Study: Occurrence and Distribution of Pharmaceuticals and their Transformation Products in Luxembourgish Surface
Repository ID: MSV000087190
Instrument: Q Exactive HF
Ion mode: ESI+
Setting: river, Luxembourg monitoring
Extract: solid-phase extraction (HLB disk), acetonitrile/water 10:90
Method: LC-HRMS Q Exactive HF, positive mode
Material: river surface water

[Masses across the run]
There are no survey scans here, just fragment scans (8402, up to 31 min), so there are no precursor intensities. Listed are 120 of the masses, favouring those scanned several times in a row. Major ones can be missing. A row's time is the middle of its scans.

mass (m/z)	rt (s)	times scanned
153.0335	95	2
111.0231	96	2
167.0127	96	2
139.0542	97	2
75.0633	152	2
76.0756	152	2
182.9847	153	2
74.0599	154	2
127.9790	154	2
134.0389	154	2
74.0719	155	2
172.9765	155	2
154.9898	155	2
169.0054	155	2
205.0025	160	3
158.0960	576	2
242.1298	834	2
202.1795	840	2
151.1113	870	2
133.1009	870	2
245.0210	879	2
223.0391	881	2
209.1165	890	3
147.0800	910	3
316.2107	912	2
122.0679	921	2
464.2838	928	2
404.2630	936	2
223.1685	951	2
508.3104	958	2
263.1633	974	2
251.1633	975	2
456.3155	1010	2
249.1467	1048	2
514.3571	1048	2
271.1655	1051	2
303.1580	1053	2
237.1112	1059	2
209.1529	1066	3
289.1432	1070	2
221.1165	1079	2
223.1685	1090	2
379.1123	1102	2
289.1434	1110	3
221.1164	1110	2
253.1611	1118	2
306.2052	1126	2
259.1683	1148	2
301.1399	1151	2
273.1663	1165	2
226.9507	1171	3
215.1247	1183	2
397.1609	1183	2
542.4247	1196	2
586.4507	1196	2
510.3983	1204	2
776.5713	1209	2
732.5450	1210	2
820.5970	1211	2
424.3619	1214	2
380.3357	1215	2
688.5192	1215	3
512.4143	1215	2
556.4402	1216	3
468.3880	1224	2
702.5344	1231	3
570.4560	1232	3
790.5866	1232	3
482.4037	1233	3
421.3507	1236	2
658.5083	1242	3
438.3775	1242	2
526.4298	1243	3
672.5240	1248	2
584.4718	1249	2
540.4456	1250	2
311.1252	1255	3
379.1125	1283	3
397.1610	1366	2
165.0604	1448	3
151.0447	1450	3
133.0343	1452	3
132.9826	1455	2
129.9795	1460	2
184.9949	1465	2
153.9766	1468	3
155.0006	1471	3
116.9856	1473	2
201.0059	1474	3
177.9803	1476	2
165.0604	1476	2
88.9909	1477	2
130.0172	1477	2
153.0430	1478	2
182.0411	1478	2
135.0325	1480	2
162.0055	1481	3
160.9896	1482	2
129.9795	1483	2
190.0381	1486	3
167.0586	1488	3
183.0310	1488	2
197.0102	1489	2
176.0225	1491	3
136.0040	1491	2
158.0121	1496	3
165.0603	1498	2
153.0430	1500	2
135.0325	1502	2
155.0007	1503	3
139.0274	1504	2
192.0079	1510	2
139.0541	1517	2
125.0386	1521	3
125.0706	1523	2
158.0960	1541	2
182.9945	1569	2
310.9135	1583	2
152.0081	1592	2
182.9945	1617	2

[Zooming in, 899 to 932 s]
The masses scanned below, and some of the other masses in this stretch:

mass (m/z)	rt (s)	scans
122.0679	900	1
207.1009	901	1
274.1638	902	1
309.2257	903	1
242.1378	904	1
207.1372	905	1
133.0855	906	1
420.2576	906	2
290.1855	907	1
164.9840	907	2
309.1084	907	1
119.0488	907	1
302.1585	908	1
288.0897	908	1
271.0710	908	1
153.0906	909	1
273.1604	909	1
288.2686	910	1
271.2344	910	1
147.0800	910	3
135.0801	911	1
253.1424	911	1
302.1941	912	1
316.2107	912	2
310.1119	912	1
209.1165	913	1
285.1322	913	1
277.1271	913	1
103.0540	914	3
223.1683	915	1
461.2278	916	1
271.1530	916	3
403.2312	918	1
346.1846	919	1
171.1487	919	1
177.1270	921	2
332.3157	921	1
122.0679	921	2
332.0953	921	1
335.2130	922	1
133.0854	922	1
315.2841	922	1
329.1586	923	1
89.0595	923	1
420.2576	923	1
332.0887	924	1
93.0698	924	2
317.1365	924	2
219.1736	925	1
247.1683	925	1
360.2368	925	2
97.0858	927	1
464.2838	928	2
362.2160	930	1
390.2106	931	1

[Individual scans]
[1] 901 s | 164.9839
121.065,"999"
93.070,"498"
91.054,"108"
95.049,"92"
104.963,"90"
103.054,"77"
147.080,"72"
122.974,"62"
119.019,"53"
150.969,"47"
Reads as iron adduct ion (FeC3H9O4+). This scan alone may not settle the call.

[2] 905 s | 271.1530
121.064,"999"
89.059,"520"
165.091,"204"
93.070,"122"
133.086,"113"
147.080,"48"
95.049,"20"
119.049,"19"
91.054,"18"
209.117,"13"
Composition C14H23O5+; not identified further.
Peak assignments:
  165.091 C10H13O2+
  147.080 C10H11O+
  133.086 C6H13O3+
  121.064 C8H9O+
  93.070 C7H9+
  89.059 C4H9O2+

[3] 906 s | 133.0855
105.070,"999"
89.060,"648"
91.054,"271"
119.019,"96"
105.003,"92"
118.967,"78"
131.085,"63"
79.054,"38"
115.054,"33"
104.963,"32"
Best ion formula, uncertain: C6H13O3+. Another ion of the same compound would help confirm this.

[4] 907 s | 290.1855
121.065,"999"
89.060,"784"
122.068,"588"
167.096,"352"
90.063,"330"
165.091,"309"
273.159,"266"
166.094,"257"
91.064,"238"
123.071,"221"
Likely formula C16H23N3O2 ([M+H]+, ion C16H24N3O2+).

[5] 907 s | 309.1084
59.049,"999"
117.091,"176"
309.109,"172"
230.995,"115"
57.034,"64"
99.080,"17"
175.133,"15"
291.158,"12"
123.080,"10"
Low-mass fragments fit 117.091 C6H13O2+, 59.049 C3H7O+, 57.034 C3H5O+. Ranked ion formulas (unconfirmed): C14H17N2O6+ 0.23; C12H22O7P+ 0.15.

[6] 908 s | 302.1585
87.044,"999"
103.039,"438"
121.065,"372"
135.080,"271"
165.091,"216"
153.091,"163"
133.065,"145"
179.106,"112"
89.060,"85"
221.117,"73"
Likely formula C14H20O6 ([M+NH4]+, ion C14H24NO6+).
Peak assignments:
  221.117 C13H17O3+
  179.106 C11H15O2+
  165.091 C10H13O2+
  153.091 C9H13O2+
  135.080 C9H11O+
  133.065 C9H9O+
  121.065 C8H9O+
  103.039 C4H7O3+
  89.060 C4H9O2+
  87.044 C4H7O2+

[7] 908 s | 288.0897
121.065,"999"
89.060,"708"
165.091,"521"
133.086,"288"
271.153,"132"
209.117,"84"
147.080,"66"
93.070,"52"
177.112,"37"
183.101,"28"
Ranked ion formulas (unconfirmed): C12H18NO5S+ 0.80. If right, neutral C12H17NO5S, [M+H]+. Under C12H18NO5S+: fragment formulas: 209.117 C12H17O3+, 165.091 C10H13O2+, 147.080 C10H11O+, 133.086 C6H13O3+, 121.065 C8H9O+, 93.070 C7H9+, 89.060 C4H9O2+.

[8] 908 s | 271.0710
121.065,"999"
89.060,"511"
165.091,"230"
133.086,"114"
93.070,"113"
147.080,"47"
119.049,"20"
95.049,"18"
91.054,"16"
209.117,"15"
Low-mass fragments fit 133.086 C6H13O3+, 121.065 C8H9O+, 93.070 C7H9+, 89.060 C4H9O2+.

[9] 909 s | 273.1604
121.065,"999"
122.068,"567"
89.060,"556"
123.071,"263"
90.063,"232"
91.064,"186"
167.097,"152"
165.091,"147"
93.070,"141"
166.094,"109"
Best ion formula, uncertain: C14H23O5+. What was isolated is the M+2 isotope of that ion.

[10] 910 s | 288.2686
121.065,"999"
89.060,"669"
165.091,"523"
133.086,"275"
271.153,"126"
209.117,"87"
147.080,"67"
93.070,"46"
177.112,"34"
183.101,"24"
No confident match or formula.

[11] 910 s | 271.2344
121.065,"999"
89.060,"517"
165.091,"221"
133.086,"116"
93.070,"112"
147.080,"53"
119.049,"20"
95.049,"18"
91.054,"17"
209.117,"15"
No confident match or formula.

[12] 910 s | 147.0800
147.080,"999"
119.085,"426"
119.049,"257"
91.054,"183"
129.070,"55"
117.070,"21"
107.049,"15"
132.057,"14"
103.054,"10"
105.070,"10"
Composition C10H11O+; not identified further.
Peak assignments:
  147.080 C10H11O+ (precursor)
  129.070 C10H9+ (loss of H2O)
  119.085 C9H11+ (loss of CO)
  119.049 C8H7O+ (loss of C2H4)
  117.070 C9H9+ (loss of CH2O)
  91.054 C7H7+ (loss of C3H4O)

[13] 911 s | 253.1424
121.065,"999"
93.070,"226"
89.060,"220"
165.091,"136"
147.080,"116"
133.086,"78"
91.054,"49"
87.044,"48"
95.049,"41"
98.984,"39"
Composition C14H21O4+; not identified further.
Peak assignments:
  165.091 C10H13O2+ (loss of C4H8O2)
  147.080 C10H11O+
  121.065 C8H9O+
  95.049 C6H7O+
  93.070 C7H9+
  91.054 C7H7+
  87.044 C4H7O2+

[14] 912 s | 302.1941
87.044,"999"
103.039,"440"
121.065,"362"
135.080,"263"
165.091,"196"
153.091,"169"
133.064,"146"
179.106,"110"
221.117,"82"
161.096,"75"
Best ion formula, uncertain: C15H28NO5+. This scan alone may not settle the call.
Peak assignments:
  221.117 C13H17O3+
  165.091 C10H13O2+
  161.096 C11H13O+
  153.091 C9H13O2+
  135.080 C9H11O+
  133.064 C9H9O+
  121.065 C8H9O+
  103.039 C4H7O3+
  87.044 C4H7O2+

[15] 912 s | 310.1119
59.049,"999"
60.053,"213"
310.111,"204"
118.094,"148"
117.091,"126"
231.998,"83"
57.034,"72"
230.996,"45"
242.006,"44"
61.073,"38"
Low-mass fragments fit 117.091 C6H13O2+, 59.049 C3H7O+, 57.034 C3H5O+. Ranked ion formulas (unconfirmed): C11H20NO9+ 0.22.

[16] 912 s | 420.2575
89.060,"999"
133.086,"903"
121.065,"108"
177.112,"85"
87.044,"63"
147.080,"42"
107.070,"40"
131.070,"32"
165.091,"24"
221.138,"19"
Likely OCCOCCOCCOCCOCCOCCOCCOc1ccccc1 (C20H34O8, [M+NH4]+). Likely class: Phenol ethers.
Peak assignments:
  177.112 C8H17O4+
  147.080 C10H11O+
  133.086 C6H13O3+
  121.065 C8H9O+
  89.060 C4H9O2+
  87.044 C4H7O2+
Structure candidates for C20H34O8 [M+NH4]+, most likely first:
  OCCOCCOCCOCCOCCOCCOCCOc1ccccc1: 0.73
  something else: 0.27

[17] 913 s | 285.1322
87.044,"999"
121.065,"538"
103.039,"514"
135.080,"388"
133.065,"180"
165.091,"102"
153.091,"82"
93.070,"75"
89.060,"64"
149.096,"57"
Elutes with scan 6, and the two masses fit one molecule, C14H20O6, as [M+NH4]+ there and [M+H]+ here. So this ion is probably C14H21O6+.
Peak assignments:
  165.091 C10H13O2+
  153.091 C9H13O2+
  149.096 C10H13O+
  135.080 C9H11O+
  133.065 C9H9O+
  121.065 C8H9O+
  103.039 C4H7O3+
  93.070 C7H9+
  89.060 C4H9O2+
  87.044 C4H7O2+

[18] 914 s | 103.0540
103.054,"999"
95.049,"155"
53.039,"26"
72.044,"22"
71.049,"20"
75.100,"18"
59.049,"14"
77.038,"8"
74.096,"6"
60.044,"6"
Composition C8H7+; not identified further. Another ion of the same compound would help confirm this.

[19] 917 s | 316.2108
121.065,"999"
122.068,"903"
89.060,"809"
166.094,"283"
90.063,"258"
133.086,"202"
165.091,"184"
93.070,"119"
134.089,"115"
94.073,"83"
Likely formula C16H26O5 ([M+NH4]+, ion C16H30NO5+).
Peak assignments:
  165.091 C10H13O2+
  133.086 C6H13O3+
  121.065 C8H9O+
  93.070 C7H9+
  89.060 C4H9O2+
Structure candidates for C16H26O5 [M+NH4]+, most likely first:
  2-[2-[2-(2-ethoxyethoxy)ethoxy]ethoxy]ethoxybenzene, CCOCCOCCOCCOCCOc1ccccc1: 0.11
  something else: 0.89

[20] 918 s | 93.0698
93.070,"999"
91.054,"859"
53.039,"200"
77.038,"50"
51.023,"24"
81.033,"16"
Composition C7H9+; not identified further.

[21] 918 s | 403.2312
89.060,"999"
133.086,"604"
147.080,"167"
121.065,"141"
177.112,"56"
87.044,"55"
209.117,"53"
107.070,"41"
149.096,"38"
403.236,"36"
Ranked ion formulas (unconfirmed): C20H35O8+ 0.68. If right, neutral C20H34O8, [M+H]+. Under C20H35O8+: assigned ions: 209.117 C12H17O3+, 177.112 C8H17O4+, 147.080 C10H11O+, 133.086 C6H13O3+, 121.065 C8H9O+, 107.070 C4H11O3+, 89.060 C4H9O2+, 87.044 C4H7O2+.

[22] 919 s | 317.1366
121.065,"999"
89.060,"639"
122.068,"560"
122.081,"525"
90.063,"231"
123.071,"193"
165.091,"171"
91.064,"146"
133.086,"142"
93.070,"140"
Low-mass fragments fit 133.086 C6H13O3+, 122.081 C4H12NO3+, 121.065 C8H9O+, 93.070 C7H9+, 89.060 C4H9O2+.

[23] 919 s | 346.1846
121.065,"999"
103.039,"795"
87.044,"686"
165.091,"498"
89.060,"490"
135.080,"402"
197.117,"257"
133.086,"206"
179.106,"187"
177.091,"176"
Tentatively O=C(O)COCCOCCOCCOCCOc1ccccc1 or a related isomer (C16H24O7, [M+NH4]+).
Peak assignments:
  197.117 C11H17O3+
  179.106 C11H15O2+
  177.091 C11H13O2+
  165.091 C10H13O2+
  135.080 C9H11O+
  133.086 C6H13O3+
  121.065 C8H9O+
  103.039 C4H7O3+
  89.060 C4H9O2+
  87.044 C4H7O2+
Structure candidates for C16H24O7 [M+NH4]+, most likely first:
  O=C(O)COCCOCCOCCOCCOc1ccccc1: 0.22
  something else: 0.78

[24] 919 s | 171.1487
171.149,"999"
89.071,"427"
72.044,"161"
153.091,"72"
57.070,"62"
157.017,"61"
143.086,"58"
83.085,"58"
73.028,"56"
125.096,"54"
Tentatively 3-Cyclohexyl-1,1-dimethylurea, CN(C)C(=O)NC1CCCCC1 or a related isomer (C9H18N2O, [M+H]+).
Peak assignments:
  171.149 C9H19N2O+ (precursor)
  125.096 C8H13O+ (loss of CH6N2)
  89.071 C3H9N2O+ (loss of C6H10)
  83.085 C6H11+ (loss of C3H8N2O)
  72.044 C3H6NO+ (loss of C6H13N)
  57.070 C4H9+
Structure candidates for C9H18N2O [M+H]+, most likely first:
  3-Cyclohexyl-1,1-dimethylurea, CN(C)C(=O)NC1CCCCC1: 0.29
  something else: 0.71

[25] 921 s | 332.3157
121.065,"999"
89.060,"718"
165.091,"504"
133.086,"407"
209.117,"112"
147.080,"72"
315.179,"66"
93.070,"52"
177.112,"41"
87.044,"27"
Best ion formula, uncertain: C19H42NO3+.

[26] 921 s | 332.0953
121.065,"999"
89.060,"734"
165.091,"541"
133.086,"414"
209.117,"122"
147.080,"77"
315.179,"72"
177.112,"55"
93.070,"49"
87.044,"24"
Ranked ion formulas (unconfirmed): C17H18NO4S+ 0.58; C11H19NNaO9+ 0.12. If right, neutral C17H17NO4S, [M+H]+. Under C17H18NO4S+: fragments: 165.091 C10H13O2+, 147.080 C10H11O+, 121.065 C8H9O+, 93.070 C7H9+.

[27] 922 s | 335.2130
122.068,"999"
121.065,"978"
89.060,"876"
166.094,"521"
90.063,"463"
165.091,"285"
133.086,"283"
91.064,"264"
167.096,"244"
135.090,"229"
Low-mass fragments fit 133.086 C6H13O3+, 121.065 C8H9O+, 89.060 C4H9O2+.

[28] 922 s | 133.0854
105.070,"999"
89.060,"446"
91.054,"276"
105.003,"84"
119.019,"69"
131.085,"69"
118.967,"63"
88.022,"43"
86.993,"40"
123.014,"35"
Best ion formula, uncertain: C6H13O3+. Another ion of the same compound would help confirm this.

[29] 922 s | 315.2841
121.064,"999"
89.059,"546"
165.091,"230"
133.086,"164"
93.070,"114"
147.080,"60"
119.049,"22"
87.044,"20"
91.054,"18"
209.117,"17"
Low-mass fragments fit 93.070 C7H9+, 89.059 C4H9O2+.

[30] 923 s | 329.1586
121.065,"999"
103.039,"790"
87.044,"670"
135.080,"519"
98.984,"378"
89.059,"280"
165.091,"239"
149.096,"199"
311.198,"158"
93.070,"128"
Comes out with scan 23, and together they fit one molecule, C16H24O7, as [M+NH4]+ there and [M+H]+ here. So this ion is probably C16H25O7+.
Peak assignments:
  165.091 C10H13O2+
  149.096 C10H13O+
  135.080 C9H11O+
  121.065 C8H9O+
  103.039 C4H7O3+
  93.070 C7H9+
  89.059 C4H9O2+
  87.044 C4H7O2+
Structure candidates for C16H24O7 [M+H]+, most likely first:
  O=C(O)COCCOCCOCCOCCOc1ccccc1: 0.16
  something else: 0.84

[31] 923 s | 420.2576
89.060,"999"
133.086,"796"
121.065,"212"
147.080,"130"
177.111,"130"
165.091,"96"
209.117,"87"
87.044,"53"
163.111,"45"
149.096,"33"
Likely OCCOCCOCCOCCOCCOCCOCCOc1ccccc1 (C20H34O8, [M+NH4]+).
Peak assignments:
  209.117 C12H17O3+
  177.111 C8H17O4+
  165.091 C10H13O2+
  163.111 C11H15O+
  147.080 C10H11O+
  133.086 C6H13O3+
  121.065 C8H9O+
  89.060 C4H9O2+
  87.044 C4H7O2+
Structure candidates for C20H34O8 [M+NH4]+, most likely first:
  OCCOCCOCCOCCOCCOCCOCCOc1ccccc1: 0.75
  something else: 0.25

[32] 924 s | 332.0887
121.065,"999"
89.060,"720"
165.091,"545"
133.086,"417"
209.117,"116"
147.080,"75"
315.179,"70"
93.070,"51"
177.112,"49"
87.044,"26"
Ranked ion formulas (unconfirmed): C13H19NO7P+ 0.83. Under C13H19NO7P+: fragments: 209.117 C12H17O3+, 165.091 C10H13O2+, 147.080 C10H11O+, 133.086 C6H13O3+, 121.065 C8H9O+, 93.070 C7H9+, 89.060 C4H9O2+.

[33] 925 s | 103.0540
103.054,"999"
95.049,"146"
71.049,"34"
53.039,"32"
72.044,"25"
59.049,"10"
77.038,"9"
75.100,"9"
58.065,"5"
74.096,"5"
Composition C8H7+; not identified further. Another ion of the same compound would help confirm this.

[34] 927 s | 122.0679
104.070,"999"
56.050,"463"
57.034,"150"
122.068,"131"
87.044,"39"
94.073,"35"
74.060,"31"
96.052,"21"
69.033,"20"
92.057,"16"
Best ion formula, uncertain: C8H9O+. What was isolated is the M+1 isotope of that ion.

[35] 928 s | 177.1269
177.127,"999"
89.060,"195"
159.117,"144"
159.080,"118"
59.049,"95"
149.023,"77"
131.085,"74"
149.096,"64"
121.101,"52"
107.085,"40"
Composition C12H17O+; not identified further.
Peak assignments:
  177.127 C12H17O+ (precursor)
  159.117 C12H15+ (loss of H2O)
  149.096 C10H13O+ (loss of C2H4)
  131.085 C10H11+ (loss of C2H6O)
  121.101 C9H13+ (loss of C3H4O)
  107.085 C8H11+ (loss of C4H6O)
  59.049 C3H7O+

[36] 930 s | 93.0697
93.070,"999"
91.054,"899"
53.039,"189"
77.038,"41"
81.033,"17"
Composition C7H9+; not identified further.

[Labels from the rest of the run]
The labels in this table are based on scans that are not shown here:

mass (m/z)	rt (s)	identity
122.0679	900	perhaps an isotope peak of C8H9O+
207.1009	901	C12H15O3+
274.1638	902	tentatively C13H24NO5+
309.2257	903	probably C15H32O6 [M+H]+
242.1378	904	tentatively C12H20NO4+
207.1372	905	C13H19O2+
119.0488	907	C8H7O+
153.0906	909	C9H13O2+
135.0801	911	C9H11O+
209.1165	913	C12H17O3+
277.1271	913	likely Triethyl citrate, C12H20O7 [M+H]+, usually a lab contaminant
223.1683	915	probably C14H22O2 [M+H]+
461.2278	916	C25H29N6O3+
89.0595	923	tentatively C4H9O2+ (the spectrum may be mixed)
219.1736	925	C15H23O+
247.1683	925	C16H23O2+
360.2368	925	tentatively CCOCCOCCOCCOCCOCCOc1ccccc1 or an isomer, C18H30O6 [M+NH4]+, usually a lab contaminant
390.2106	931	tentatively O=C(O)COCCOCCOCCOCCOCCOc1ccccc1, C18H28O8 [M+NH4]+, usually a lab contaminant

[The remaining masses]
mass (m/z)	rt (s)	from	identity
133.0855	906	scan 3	tentatively C6H13O3+
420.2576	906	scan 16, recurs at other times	likely OCCOCCOCCOCCOCCOCCOCCOc1ccccc1, C20H34O8 [M+NH4]+, usually a lab contaminant (perhaps background, or a peak's tail)
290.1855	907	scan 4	probably C16H23N3O2 [M+H]+
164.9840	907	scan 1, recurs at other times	probably an iron adduct ion (perhaps background, or a peak's tail)
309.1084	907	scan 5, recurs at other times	unlabelled (perhaps background, or a peak's tail)
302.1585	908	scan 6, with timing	probably [M+NH4]+ of the molecule that gives 285.1322 (C14H20O6)
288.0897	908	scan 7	unlabelled
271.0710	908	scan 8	unlabelled
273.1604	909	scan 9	perhaps an isotope peak of C14H23O5+
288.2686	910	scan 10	unlabelled
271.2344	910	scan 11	unlabelled
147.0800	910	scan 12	C10H11O+
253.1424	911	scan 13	C14H21O4+
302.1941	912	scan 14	tentatively C15H28NO5+
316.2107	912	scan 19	probably C16H26O5 [M+NH4]+, in a PEG-type series, so probably a contaminant
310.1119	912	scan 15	unlabelled
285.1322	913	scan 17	probably C14H20O6 [M+H]+
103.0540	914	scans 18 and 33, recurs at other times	probably C8H7+ (perhaps background, or a peak's tail)
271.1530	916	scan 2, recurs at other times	C14H23O5+ (perhaps background, or a peak's tail)
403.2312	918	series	probably a PEG-type polymer or detergent, one of a series with steps of C2H4O
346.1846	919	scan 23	tentatively O=C(O)COCCOCCOCCOCCOc1ccccc1 or an isomer, C16H24O7 [M+NH4]+, usually a lab contaminant
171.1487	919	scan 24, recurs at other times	tentatively 3-Cyclohexyl-1,1-dimethylurea or an isomer, C9H18N2O [M+H]+ (perhaps background, or a peak's tail)
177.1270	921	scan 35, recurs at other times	C12H17O+ (perhaps background, or a peak's tail)
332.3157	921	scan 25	tentatively C19H42NO3+
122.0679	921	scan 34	perhaps an isotope peak of C8H9O+
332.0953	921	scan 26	unlabelled
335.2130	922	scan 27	unlabelled
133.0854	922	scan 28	tentatively C6H13O3+
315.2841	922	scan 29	unlabelled
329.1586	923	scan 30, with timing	probably [M+H]+ of the molecule that gives 346.1846 (tentatively O=C(O)COCCOCCOCCOCCOc1ccccc1 or an isomer), usually a lab contaminant
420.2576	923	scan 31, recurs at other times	likely OCCOCCOCCOCCOCCOCCOCCOc1ccccc1, C20H34O8 [M+NH4]+, usually a lab contaminant (perhaps background, or a peak's tail)
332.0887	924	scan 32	unlabelled
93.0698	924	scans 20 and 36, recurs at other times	probably C7H9+ (perhaps background, or a peak's tail)
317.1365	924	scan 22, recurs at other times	unlabelled (perhaps background, or a peak's tail)
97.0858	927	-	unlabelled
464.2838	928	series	probably a PEG-type polymer or detergent, one of a series with steps of C2H4O
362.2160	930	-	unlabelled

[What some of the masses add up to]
- At 913 s, 2 masses probably come from one molecule, C14H20O6: 285.1322 [M+H]+ and 302.1585 [M+NH4]+.
- At 919 s, 2 masses probably come from one molecule, tentatively O=C(O)COCCOCCOCCOCCOc1ccccc1 or an isomer (C16H24O7), usually a lab contaminant: 346.1846 [M+NH4]+ and 329.1586 [M+H]+.